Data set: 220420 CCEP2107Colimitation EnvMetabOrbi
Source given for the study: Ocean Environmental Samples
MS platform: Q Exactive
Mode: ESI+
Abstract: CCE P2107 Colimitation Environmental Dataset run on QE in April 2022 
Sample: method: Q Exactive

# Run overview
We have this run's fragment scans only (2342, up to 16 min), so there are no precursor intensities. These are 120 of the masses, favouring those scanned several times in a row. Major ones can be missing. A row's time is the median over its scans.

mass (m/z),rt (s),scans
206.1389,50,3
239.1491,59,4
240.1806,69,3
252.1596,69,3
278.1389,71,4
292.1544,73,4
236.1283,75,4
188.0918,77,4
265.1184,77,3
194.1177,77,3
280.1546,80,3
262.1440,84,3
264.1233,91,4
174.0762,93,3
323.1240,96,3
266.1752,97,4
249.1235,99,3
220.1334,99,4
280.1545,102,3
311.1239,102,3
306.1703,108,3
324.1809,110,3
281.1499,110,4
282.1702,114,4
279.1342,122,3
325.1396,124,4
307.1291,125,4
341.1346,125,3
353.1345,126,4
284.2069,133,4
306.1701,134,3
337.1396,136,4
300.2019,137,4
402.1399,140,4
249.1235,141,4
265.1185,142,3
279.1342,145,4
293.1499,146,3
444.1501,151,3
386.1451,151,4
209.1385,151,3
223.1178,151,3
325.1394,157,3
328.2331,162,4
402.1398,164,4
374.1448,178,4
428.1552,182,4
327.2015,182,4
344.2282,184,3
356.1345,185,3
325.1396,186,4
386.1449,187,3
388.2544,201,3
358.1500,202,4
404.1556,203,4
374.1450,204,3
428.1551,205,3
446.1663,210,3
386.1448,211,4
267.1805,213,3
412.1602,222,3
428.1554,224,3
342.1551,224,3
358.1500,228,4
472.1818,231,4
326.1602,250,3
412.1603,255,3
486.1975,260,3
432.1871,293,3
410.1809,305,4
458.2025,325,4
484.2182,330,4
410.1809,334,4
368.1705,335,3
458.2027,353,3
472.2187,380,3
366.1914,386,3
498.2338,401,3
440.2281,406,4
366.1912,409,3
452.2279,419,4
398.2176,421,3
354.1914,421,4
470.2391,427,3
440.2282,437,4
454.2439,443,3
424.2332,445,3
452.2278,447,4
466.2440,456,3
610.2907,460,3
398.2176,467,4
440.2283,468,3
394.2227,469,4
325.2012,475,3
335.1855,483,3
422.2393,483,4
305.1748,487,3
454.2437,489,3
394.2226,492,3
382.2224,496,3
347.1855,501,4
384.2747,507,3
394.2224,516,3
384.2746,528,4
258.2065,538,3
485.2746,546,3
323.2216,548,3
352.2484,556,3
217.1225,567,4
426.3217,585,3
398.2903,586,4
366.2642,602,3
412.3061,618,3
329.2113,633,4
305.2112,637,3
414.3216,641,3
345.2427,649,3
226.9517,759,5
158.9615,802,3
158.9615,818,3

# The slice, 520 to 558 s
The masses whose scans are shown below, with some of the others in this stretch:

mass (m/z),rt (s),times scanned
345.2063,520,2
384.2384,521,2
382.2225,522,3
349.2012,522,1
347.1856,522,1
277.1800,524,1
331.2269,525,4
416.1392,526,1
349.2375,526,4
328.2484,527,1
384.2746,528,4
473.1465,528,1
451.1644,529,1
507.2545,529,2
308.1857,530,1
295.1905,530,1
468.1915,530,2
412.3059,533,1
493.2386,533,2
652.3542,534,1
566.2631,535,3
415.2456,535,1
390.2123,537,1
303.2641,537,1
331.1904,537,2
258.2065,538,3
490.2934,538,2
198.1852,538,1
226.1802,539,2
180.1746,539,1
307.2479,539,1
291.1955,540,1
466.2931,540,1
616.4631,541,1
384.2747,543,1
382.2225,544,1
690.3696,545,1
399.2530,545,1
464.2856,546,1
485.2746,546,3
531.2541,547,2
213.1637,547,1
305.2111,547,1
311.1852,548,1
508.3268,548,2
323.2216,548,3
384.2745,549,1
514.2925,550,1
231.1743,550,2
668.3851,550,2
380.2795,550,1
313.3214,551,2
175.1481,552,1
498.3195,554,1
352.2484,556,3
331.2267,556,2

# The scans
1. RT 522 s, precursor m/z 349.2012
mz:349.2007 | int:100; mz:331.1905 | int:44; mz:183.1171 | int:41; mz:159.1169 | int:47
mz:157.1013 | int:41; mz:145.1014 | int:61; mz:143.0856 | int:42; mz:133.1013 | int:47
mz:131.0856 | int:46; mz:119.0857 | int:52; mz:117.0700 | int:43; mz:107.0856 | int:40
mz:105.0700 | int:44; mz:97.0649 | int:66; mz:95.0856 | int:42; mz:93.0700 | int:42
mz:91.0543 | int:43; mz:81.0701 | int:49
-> Level 3: related to the [M+H]+ ion of 3-HYDROXY-4-(SUCCIN-2-YL)-CARYOLANE delta-LACTONE, CC12CCC3C(CC3(C)C)C3(C1)OC(=O)CC(C(=O)O)C3CC2, with +CO (+27.9949 Da). Likely C20H28O5, observed as [M+H]+. The scaffold is a hypothesis.
Fragment ions:
- 349.2007 = C20H29O5+ (precursor)
- 183.1171 = C14H15+
- 159.1169 = C12H15+
- 157.1013 = C12H13+
- 145.1014 = C11H13+
- 143.0856 = C11H11+
- 133.1013 = C10H13+
- 131.0856 = C10H11+
- 119.0857 = C9H11+
- 117.0700 = C9H9+
- 107.0856 = C8H11+
- 105.0700 = C8H9+
- 97.0649 = C6H9O+
- 95.0856 = C7H11+
- 93.0700 = C7H9+
- 91.0543 = C7H7+
- 81.0701 = C6H9+

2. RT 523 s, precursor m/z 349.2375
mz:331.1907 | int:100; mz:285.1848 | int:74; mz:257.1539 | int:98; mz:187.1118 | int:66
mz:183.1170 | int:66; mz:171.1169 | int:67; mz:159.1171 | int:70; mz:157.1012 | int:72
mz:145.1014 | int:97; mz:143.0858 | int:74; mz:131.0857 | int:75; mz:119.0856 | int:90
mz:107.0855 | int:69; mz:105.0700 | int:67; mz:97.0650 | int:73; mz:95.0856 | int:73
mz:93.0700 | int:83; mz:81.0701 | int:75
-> The ion is C21H33O4+. Confidence 1.00.
Fragment ions:
- 285.1848 = C19H25O2+
- 187.1118 = C13H15O+
- 183.1170 = C14H15+
- 171.1169 = C13H15+
- 159.1171 = C12H15+
- 157.1012 = C12H13+
- 145.1014 = C11H13+
- 143.0858 = C11H11+
- 131.0857 = C10H11+
- 119.0856 = C9H11+
- 107.0855 = C8H11+
- 105.0700 = C8H9+
- 97.0650 = C6H9O+
- 95.0856 = C7H11+
- 93.0700 = C7H9+
- 81.0701 = C6H9+

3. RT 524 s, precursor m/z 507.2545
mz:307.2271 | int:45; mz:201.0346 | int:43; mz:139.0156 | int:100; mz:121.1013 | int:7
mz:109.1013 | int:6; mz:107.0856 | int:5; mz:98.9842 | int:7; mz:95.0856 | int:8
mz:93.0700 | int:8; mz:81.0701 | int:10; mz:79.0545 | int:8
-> Small ions: 121.1013 C9H13+, 109.1013 C8H13+, 107.0856 C8H11+, 95.0856 C7H11+, 93.0700 C7H9+, 81.0701 C6H9+, 79.0545 C6H7+.

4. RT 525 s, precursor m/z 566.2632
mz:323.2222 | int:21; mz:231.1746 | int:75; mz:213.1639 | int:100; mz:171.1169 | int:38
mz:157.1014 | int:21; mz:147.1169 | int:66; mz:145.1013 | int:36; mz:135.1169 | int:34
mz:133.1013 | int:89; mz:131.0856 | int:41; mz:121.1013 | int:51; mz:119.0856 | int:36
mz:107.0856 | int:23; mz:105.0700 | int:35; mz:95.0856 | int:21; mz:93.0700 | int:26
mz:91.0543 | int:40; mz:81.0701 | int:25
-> A weak lead: SQMG 16:4, C25H40O11S, [M+NH4]+. Confidence 0.56.
Fragment ions:
- 323.2222 = C19H31O4+
- 231.1746 = C16H23O+
- 213.1639 = C16H21+
- 171.1169 = C13H15+
- 157.1014 = C12H13+
- 147.1169 = C11H15+
- 145.1013 = C11H13+
- 135.1169 = C10H15+
- 133.1013 = C10H13+
- 131.0856 = C10H11+
- 121.1013 = C9H13+
- 119.0856 = C9H11+
- 107.0856 = C8H11+
- 105.0700 = C8H9+
- 95.0856 = C7H11+
- 93.0700 = C7H9+
- 91.0543 = C7H7+
- 81.0701 = C6H9+

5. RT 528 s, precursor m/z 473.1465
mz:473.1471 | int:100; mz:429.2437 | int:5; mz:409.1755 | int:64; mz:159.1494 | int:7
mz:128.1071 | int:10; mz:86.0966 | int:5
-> Small ions: 159.1494 C8H19N2O+, 128.1071 C7H14NO+, 86.0966 C5H12N+.

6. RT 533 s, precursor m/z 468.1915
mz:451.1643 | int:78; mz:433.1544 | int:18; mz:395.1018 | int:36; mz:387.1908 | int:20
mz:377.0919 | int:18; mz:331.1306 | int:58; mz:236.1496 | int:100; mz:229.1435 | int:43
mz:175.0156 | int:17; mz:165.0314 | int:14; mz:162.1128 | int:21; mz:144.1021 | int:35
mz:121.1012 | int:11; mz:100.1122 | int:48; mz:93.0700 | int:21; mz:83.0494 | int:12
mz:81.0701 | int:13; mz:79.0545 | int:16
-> Mass differences fit NH3 to 451.1643, H2O + NH3 to 433.1544. Small ions: 162.1128 C7H16NO3+, 144.1021 C7H14NO2+, 121.1012 C9H13+, 100.1122 C6H14N+, 93.0700 C7H9+, 83.0494 C5H7O+, 81.0701 C6H9+, 79.0545 C6H7+.

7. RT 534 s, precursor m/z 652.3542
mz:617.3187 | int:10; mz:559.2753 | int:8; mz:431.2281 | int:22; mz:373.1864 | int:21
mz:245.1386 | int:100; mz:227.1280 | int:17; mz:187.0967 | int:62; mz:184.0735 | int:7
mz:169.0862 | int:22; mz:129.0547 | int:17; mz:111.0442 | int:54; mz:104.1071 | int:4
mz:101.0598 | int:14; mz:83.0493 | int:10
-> Likely formula C30H50O14 ([M+NH4]+, ion C30H54NO14+). Confidence 0.92. Likely class: Carboxylic acids and derivatives.
Fragment ions:
- 617.3187 = C30H49O13+
- 559.2753 = C27H43O12+
- 431.2281 = C21H35O9+
- 373.1864 = C18H29O8+
- 245.1386 = C12H21O5+
- 227.1280 = C12H19O4+
- 187.0967 = C9H15O4+
- 169.0862 = C9H13O3+
- 129.0547 = C6H9O3+
- 111.0442 = C6H7O2+
- 101.0598 = C5H9O2+
- 83.0493 = C5H7O+

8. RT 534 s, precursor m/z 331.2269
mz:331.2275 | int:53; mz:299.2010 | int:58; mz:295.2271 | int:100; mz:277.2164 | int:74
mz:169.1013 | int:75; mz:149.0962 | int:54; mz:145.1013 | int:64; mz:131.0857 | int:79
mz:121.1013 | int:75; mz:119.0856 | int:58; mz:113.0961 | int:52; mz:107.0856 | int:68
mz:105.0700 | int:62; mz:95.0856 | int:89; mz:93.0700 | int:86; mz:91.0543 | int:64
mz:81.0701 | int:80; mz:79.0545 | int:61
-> The ion is C21H31O3+. Confidence 1.00.
Fragment ions:
- 331.2275 = C21H31O3+ (precursor)
- 299.2010 = C20H27O2+
- 277.2164 = C18H29O2+
- 169.1013 = C13H13+
- 149.0962 = C10H13O+
- 145.1013 = C11H13+
- 131.0857 = C10H11+
- 121.1013 = C9H13+
- 119.0856 = C9H11+
- 113.0961 = C7H13O+
- 107.0856 = C8H11+
- 105.0700 = C8H9+
- 95.0856 = C7H11+
- 93.0700 = C7H9+
- 91.0543 = C7H7+
- 81.0701 = C6H9+
- 79.0545 = C6H7+

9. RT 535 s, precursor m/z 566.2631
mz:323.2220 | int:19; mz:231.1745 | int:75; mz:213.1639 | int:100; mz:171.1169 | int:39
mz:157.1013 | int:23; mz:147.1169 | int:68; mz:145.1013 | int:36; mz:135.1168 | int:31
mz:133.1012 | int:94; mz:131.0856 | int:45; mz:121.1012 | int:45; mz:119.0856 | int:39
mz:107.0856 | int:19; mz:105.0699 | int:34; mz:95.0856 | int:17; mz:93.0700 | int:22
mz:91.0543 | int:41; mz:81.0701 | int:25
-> A weak lead: SQMG 16:4, C25H40O11S, [M+NH4]+. Confidence 0.56.
Fragment ions:
- 323.2220 = C19H31O4+
- 231.1745 = C16H23O+
- 213.1639 = C16H21+
- 171.1169 = C13H15+
- 157.1013 = C12H13+
- 147.1169 = C11H15+
- 145.1013 = C11H13+
- 135.1168 = C10H15+
- 133.1012 = C10H13+
- 131.0856 = C10H11+
- 121.1012 = C9H13+
- 119.0856 = C9H11+
- 107.0856 = C8H11+
- 105.0699 = C8H9+
- 95.0856 = C7H11+
- 93.0700 = C7H9+
- 91.0543 = C7H7+
- 81.0701 = C6H9+

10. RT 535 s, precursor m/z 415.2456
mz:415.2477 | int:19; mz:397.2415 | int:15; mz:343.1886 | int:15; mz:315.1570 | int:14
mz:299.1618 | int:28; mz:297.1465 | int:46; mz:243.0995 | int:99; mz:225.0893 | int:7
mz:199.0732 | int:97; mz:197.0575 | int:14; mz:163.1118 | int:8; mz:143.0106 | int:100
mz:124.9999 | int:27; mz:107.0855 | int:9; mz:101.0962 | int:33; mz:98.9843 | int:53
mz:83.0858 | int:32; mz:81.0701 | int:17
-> [M+H]+ of C18H39O8P; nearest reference CCCCOCCOP(=O)(OCCOCCCC)OCCOCCC(C)O, or a close isomer.
Fragment ions:
- 415.2477 = C18H40O8P+ (precursor)
- 343.1886 = C14H32O7P+
- 315.1570 = C12H28O7P+
- 299.1618 = C12H28O6P+
- 297.1465 = C12H26O6P+
- 243.0995 = C8H20O6P+
- 225.0893 = C8H18O5P+
- 199.0732 = C6H16O5P+
- 197.0575 = C6H14O5P+
- 143.0106 = C2H8O5P+
- 124.9999 = C2H6O4P+
- 101.0962 = C6H13O+
- 98.9843 = H4O4P+
- 83.0858 = C6H11+
- 81.0701 = C6H9+

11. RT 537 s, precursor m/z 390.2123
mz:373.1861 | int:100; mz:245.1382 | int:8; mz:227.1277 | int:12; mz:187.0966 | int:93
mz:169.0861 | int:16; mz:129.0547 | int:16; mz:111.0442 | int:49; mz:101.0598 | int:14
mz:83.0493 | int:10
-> The ion is C18H32NO8+. Confidence 1.00. Likely class: Carboxylic acids and derivatives.
Fragment ions:
- 373.1861 = C18H29O8+
- 245.1382 = C12H21O5+
- 227.1277 = C12H19O4+
- 187.0966 = C9H15O4+
- 169.0861 = C9H13O3+
- 129.0547 = C6H9O3+
- 111.0442 = C6H7O2+
- 101.0598 = C5H9O2+
- 83.0493 = C5H7O+

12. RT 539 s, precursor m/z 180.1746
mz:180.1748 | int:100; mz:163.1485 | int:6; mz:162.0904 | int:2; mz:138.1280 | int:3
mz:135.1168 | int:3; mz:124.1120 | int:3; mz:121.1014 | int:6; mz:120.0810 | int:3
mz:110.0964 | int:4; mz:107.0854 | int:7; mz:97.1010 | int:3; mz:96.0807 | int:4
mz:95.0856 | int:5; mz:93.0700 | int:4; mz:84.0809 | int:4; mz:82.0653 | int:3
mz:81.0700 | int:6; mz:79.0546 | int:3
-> The ion is C12H22N+. May be an in-source fragment. Confidence 1.00.
Fragment ions:
- 180.1748 = C12H22N+ (precursor)
- 163.1485 = C12H19+
- 138.1280 = C9H16N+
- 135.1168 = C10H15+
- 124.1120 = C8H14N+
- 121.1014 = C9H13+
- 110.0964 = C7H12N+
- 107.0854 = C8H11+
- 97.1010 = C7H13+
- 96.0807 = C6H10N+
- 95.0856 = C7H11+
- 93.0700 = C7H9+
- 84.0809 = C5H10N+
- 82.0653 = C5H8N+
- 81.0700 = C6H9+
- 79.0546 = C6H7+

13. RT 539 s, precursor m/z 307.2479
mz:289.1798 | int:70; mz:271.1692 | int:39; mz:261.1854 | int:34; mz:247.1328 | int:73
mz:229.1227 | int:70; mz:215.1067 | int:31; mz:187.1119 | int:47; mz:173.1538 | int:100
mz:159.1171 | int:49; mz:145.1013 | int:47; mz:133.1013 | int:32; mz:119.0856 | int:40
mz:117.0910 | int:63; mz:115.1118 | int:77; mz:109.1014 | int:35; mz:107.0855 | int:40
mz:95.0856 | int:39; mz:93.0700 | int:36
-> Likely formula C16H34O5 ([M+H]+, ion C16H35O5+). Confidence 0.96.
Structure candidates for C16H34O5 [M+H]+, most likely first:
- CCCCOCC(C)OCC(C)OCC(C)OCC(C)O: 9%
- 2-[2-[2-(2-butoxypropoxy)propoxy]propoxy]propan-1-ol, CCCCOC(C)COC(C)COC(C)COC(C)CO: 4%
- other: 87%
Fragment ions:
- 173.1538 = C10H21O2+
- 159.1171 = C12H15+
- 145.1013 = C11H13+
- 133.1013 = C10H13+
- 119.0856 = C9H11+
- 117.0910 = C6H13O2+
- 115.1118 = C7H15O+
- 109.1014 = C8H13+
- 107.0855 = C8H11+
- 95.0856 = C7H11+
- 93.0700 = C7H9+

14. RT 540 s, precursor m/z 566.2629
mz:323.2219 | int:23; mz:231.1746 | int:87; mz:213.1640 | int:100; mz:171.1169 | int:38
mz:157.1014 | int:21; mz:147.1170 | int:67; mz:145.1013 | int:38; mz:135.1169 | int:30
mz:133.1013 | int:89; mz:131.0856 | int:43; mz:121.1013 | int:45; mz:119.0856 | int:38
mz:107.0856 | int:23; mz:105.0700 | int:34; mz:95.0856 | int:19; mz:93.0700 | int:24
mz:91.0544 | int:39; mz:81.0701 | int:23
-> A weak lead: SQMG 16:4, C25H40O11S, [M+NH4]+. Confidence 0.56.
Fragment ions:
- 323.2219 = C19H31O4+
- 231.1746 = C16H23O+
- 213.1640 = C16H21+
- 171.1169 = C13H15+
- 157.1014 = C12H13+
- 147.1170 = C11H15+
- 145.1013 = C11H13+
- 135.1169 = C10H15+
- 133.1013 = C10H13+
- 131.0856 = C10H11+
- 121.1013 = C9H13+
- 119.0856 = C9H11+
- 107.0856 = C8H11+
- 105.0700 = C8H9+
- 95.0856 = C7H11+
- 93.0700 = C7H9+
- 91.0544 = C7H7+
- 81.0701 = C6H9+

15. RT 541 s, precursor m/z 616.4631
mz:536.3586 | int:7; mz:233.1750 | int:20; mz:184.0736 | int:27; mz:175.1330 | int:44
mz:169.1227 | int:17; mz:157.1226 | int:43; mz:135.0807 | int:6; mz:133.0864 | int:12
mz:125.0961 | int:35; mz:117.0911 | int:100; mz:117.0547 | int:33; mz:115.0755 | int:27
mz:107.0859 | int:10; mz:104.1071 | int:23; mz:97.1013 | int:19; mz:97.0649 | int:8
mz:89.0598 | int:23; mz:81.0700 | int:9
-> The ion is C30H66NO11+. Confidence 0.91.
Fragment ions:
- 233.1750 = C12H25O4+
- 175.1330 = C9H19O3+
- 169.1227 = C10H17O2+
- 157.1226 = C9H17O2+
- 135.0807 = C9H11O+
- 133.0864 = C6H13O3+
- 125.0961 = C8H13O+
- 117.0911 = C6H13O2+
- 117.0547 = C5H9O3+
- 115.0755 = C6H11O2+
- 107.0859 = C8H11+
- 97.1013 = C7H13+
- 97.0649 = C6H9O+
- 89.0598 = C4H9O2+
- 81.0700 = C6H9+

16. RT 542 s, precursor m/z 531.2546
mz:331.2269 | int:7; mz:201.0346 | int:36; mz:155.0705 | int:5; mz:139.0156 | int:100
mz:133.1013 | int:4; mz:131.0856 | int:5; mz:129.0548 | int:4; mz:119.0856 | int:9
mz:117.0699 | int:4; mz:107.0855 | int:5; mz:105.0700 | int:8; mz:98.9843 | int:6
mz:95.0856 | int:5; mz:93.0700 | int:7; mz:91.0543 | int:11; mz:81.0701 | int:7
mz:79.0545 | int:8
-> Formula candidates: C26H44O7PS+ 0.11. Small ions: 155.0705 C8H11O3+, 131.0856 C10H11+, 119.0856 C9H11+, 105.0700 C8H9+, 95.0856 C7H11+, 93.0700 C7H9+, 91.0543 C7H7+, 81.0701 C6H9+, 79.0545 C6H7+.

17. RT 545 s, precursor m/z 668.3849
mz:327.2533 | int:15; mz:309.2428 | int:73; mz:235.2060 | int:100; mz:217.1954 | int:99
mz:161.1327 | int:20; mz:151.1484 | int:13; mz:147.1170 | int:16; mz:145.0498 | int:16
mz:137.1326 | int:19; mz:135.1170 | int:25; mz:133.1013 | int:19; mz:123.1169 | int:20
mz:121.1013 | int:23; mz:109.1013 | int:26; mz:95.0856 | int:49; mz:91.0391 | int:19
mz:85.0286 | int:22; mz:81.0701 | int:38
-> Ion formula probably C31H58NO14+.
Fragment ions:
- 327.2533 = C19H35O4+
- 309.2428 = C19H33O3+
- 235.2060 = C16H27O+
- 217.1954 = C16H25+
- 161.1327 = C12H17+
- 151.1484 = C11H19+
- 147.1170 = C11H15+
- 145.0498 = C6H9O4+
- 137.1326 = C10H17+
- 135.1170 = C10H15+
- 133.1013 = C10H13+
- 123.1169 = C9H15+
- 121.1013 = C9H13+
- 109.1013 = C8H13+
- 95.0856 = C7H11+
- 91.0391 = C3H7O3+
- 85.0286 = C4H5O2+
- 81.0701 = C6H9+

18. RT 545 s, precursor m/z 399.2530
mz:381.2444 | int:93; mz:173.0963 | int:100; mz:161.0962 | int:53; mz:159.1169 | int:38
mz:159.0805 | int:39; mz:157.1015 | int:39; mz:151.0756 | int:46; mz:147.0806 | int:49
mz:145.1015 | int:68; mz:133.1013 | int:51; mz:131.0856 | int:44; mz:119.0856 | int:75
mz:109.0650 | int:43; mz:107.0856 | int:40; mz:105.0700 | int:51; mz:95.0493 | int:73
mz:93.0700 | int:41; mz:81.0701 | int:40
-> Likely formula C25H34O4 ([M+H]+, ion C25H35O4+). Confidence 0.75. Likely class: Prenol lipids.
Fragment ions:
- 173.0963 = C12H13O+
- 161.0962 = C11H13O+
- 159.1169 = C12H15+
- 159.0805 = C11H11O+
- 157.1015 = C12H13+
- 151.0756 = C9H11O2+
- 147.0806 = C10H11O+
- 145.1015 = C11H13+
- 133.1013 = C10H13+
- 131.0856 = C10H11+
- 119.0856 = C9H11+
- 109.0650 = C7H9O+
- 107.0856 = C8H11+
- 105.0700 = C8H9+
- 95.0493 = C6H7O+
- 93.0700 = C7H9+
- 81.0701 = C6H9+

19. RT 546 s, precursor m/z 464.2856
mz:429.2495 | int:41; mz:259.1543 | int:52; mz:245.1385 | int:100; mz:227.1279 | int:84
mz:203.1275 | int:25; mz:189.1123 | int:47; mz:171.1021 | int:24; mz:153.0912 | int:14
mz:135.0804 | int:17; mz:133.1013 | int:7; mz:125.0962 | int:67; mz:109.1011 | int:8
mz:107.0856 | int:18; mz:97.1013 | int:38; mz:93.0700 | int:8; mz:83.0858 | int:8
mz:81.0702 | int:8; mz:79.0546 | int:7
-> Likely formula C22H38O9 ([M+NH4]+, ion C22H42NO9+). Confidence 0.98.
Structure candidates for C22H38O9 [M+NH4]+, most likely first:
- COC(=O)CCCCCCCC(=O)OCC(O)COC(=O)CCCCCCCC(=O)O (in silico): 5%
- COC(=O)CCCCCCCC(=O)OC(CO)COC(=O)CCCCCCCC(=O)O (in silico): 4%
- COC(=O)CCCCCCCC(=O)OCC(CO)OC(=O)CCCCCCCC(=O)O (in silico): 4%
- other: 87%
Fragment ions:
- 429.2495 = C22H37O8+
- 259.1543 = C13H23O5+
- 245.1385 = C12H21O5+
- 227.1279 = C12H19O4+
- 203.1275 = C10H19O4+
- 189.1123 = C9H17O4+
- 171.1021 = C9H15O3+
- 153.0912 = C9H13O2+
- 135.0804 = C9H11O+
- 133.1013 = C10H13+
- 125.0962 = C8H13O+
- 109.1011 = C8H13+
- 107.0856 = C8H11+
- 97.1013 = C7H13+
- 93.0700 = C7H9+
- 83.0858 = C6H11+
- 81.0702 = C6H9+
- 79.0546 = C6H7+

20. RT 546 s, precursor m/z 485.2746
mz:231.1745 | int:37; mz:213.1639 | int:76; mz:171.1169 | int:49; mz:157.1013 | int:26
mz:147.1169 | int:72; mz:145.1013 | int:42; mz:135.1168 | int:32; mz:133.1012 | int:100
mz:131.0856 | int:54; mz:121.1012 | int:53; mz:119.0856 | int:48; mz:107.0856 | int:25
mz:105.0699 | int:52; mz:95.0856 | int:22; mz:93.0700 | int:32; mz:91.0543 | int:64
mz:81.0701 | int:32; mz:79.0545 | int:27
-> A weak lead: MGMG 16:4, C25H40O9, [M+H]+. Confidence 0.60.
Fragment ions:
- 231.1745 = C16H23O+
- 213.1639 = C16H21+
- 171.1169 = C13H15+
- 157.1013 = C12H13+
- 147.1169 = C11H15+
- 145.1013 = C11H13+
- 135.1168 = C10H15+
- 133.1012 = C10H13+
- 131.0856 = C10H11+
- 121.1012 = C9H13+
- 119.0856 = C9H11+
- 107.0856 = C8H11+
- 105.0699 = C8H9+
- 95.0856 = C7H11+
- 93.0700 = C7H9+
- 91.0543 = C7H7+
- 81.0701 = C6H9+
- 79.0545 = C6H7+

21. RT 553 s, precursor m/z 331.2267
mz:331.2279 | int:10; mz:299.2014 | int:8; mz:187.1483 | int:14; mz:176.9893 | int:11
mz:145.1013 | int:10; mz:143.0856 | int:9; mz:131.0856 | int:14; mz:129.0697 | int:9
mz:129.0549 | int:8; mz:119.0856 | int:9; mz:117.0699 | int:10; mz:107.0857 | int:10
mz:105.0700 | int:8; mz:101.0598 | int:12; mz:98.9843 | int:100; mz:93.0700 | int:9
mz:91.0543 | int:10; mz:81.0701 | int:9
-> The ion is C21H31O3+. Some main peaks are unassigned, so the spectrum may be mixed.

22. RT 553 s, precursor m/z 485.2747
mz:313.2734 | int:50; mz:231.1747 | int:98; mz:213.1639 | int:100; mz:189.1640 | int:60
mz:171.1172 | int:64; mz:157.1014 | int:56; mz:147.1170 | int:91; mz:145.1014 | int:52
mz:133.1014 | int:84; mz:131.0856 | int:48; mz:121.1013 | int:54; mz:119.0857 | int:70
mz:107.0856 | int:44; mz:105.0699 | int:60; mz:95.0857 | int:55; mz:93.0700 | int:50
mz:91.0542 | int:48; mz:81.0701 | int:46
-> A weak lead: MGMG 16:4, C25H40O9, [M+H]+. Confidence 0.59.
Fragment ions:
- 313.2734 = C19H37O3+
- 231.1747 = C16H23O+
- 213.1639 = C16H21+
- 189.1640 = C14H21+
- 171.1172 = C13H15+
- 157.1014 = C12H13+
- 147.1170 = C11H15+
- 145.1014 = C11H13+
- 133.1014 = C10H13+
- 131.0856 = C10H11+
- 121.1013 = C9H13+
- 119.0857 = C9H11+
- 107.0856 = C8H11+
- 105.0699 = C8H9+
- 95.0857 = C7H11+
- 93.0700 = C7H9+
- 91.0542 = C7H7+
- 81.0701 = C6H9+

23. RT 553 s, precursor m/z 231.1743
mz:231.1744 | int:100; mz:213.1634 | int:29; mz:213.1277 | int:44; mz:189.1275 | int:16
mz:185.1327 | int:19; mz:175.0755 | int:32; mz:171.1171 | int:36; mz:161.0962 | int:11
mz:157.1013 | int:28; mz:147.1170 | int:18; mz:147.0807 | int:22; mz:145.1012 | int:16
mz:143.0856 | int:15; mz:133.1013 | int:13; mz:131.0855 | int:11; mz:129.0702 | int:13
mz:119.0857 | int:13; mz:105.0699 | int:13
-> The ion is C16H23O+. Confidence 1.00.
Fragment ions:
- 231.1744 = C16H23O+ (precursor)
- 213.1634 = C16H21+
- 189.1275 = C13H17O+
- 185.1327 = C14H17+
- 171.1171 = C13H15+
- 161.0962 = C11H13O+
- 157.1013 = C12H13+
- 147.1170 = C11H15+
- 147.0807 = C10H11O+
- 145.1012 = C11H13+
- 143.0856 = C11H11+
- 133.1013 = C10H13+
- 131.0855 = C10H11+
- 129.0702 = C10H9+
- 119.0857 = C9H11+
- 105.0699 = C8H9+

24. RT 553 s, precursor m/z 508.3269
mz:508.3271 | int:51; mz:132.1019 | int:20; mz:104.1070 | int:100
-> Likely CCC=CCC=CCC=CCC=CCC=CCC(=O)OCC(O)COC(OCC[N+](C)(C)C)C(=O)[O-] or a close isomer (C28H45NO7, [M+H]+). Confidence 0.71.
Fragment ions:
- 508.3271 = C28H46NO7+ (precursor)
- 132.1019 = C6H14NO2+
- 104.1070 = C5H14NO+

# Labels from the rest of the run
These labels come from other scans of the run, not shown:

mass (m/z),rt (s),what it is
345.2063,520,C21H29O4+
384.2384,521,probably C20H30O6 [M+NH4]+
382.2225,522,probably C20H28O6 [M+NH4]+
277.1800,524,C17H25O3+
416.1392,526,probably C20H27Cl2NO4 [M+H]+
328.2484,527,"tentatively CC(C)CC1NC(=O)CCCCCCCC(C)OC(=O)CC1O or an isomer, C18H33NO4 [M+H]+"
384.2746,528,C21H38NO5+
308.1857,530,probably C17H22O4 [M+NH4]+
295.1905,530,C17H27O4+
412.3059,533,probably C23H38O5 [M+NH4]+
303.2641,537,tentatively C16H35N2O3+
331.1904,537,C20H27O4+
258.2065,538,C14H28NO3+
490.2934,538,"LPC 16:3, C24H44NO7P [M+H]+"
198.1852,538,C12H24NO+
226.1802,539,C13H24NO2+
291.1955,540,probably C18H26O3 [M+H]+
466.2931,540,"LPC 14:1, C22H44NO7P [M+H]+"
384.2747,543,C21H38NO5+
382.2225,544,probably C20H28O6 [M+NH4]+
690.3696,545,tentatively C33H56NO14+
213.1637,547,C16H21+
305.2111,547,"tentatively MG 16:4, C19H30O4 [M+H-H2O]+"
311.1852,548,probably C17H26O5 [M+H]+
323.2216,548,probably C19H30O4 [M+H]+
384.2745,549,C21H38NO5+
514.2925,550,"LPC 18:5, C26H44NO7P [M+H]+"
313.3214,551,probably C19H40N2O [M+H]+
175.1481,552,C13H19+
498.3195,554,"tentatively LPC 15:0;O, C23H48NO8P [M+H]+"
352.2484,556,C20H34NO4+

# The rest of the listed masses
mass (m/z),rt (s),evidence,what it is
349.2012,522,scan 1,probably C20H28O5 [M+H]+
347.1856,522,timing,probably [M+H-H2O]+ of the molecule that gives 382.2225 (C20H28O6)
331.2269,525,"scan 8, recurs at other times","C21H31O3+ (perhaps background, or a peak's tail)"
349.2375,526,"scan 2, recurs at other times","C21H33O4+ (perhaps background, or a peak's tail)"
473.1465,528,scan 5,unassigned
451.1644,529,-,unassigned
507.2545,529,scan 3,unassigned
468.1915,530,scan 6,unassigned
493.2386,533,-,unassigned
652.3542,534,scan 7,probably C30H50O14 [M+NH4]+
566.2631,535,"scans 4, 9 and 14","tentatively SQMG 16:4, C25H40O11S [M+NH4]+"
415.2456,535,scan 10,"tentatively CCCCOCCOP(=O)(OCCOCCCC)OCCOCCC(C)O or an isomer, C18H39O8P [M+H]+, usually a lab contaminant"
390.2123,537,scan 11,C18H32NO8+
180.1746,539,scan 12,C12H22N+
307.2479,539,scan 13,probably C16H34O5 [M+H]+
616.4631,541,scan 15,C30H66NO11+
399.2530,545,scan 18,probably C25H34O4 [M+H]+
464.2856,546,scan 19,probably C22H38O9 [M+NH4]+
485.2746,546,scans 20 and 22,"tentatively MGMG 16:4, C25H40O9 [M+H]+"
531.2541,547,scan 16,unassigned
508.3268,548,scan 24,"likely CCC=CCC=CCC=CCC=CCC=CCC(=O)OCC(O)COC(OCC[N+](C)(C)C)C(=O)[O-] or an isomer, C28H45NO7 [M+H]+"
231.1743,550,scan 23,C16H23O+
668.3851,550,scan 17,tentatively C31H58NO14+
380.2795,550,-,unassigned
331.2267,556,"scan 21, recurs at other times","probably C21H31O3+ (the spectrum may be mixed) (perhaps background, or a peak's tail)"

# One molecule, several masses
- At 522 s, 2 masses probably come from one molecule, C20H28O6: 382.2225 [M+NH4]+ and 347.1856 [M+H-H2O]+.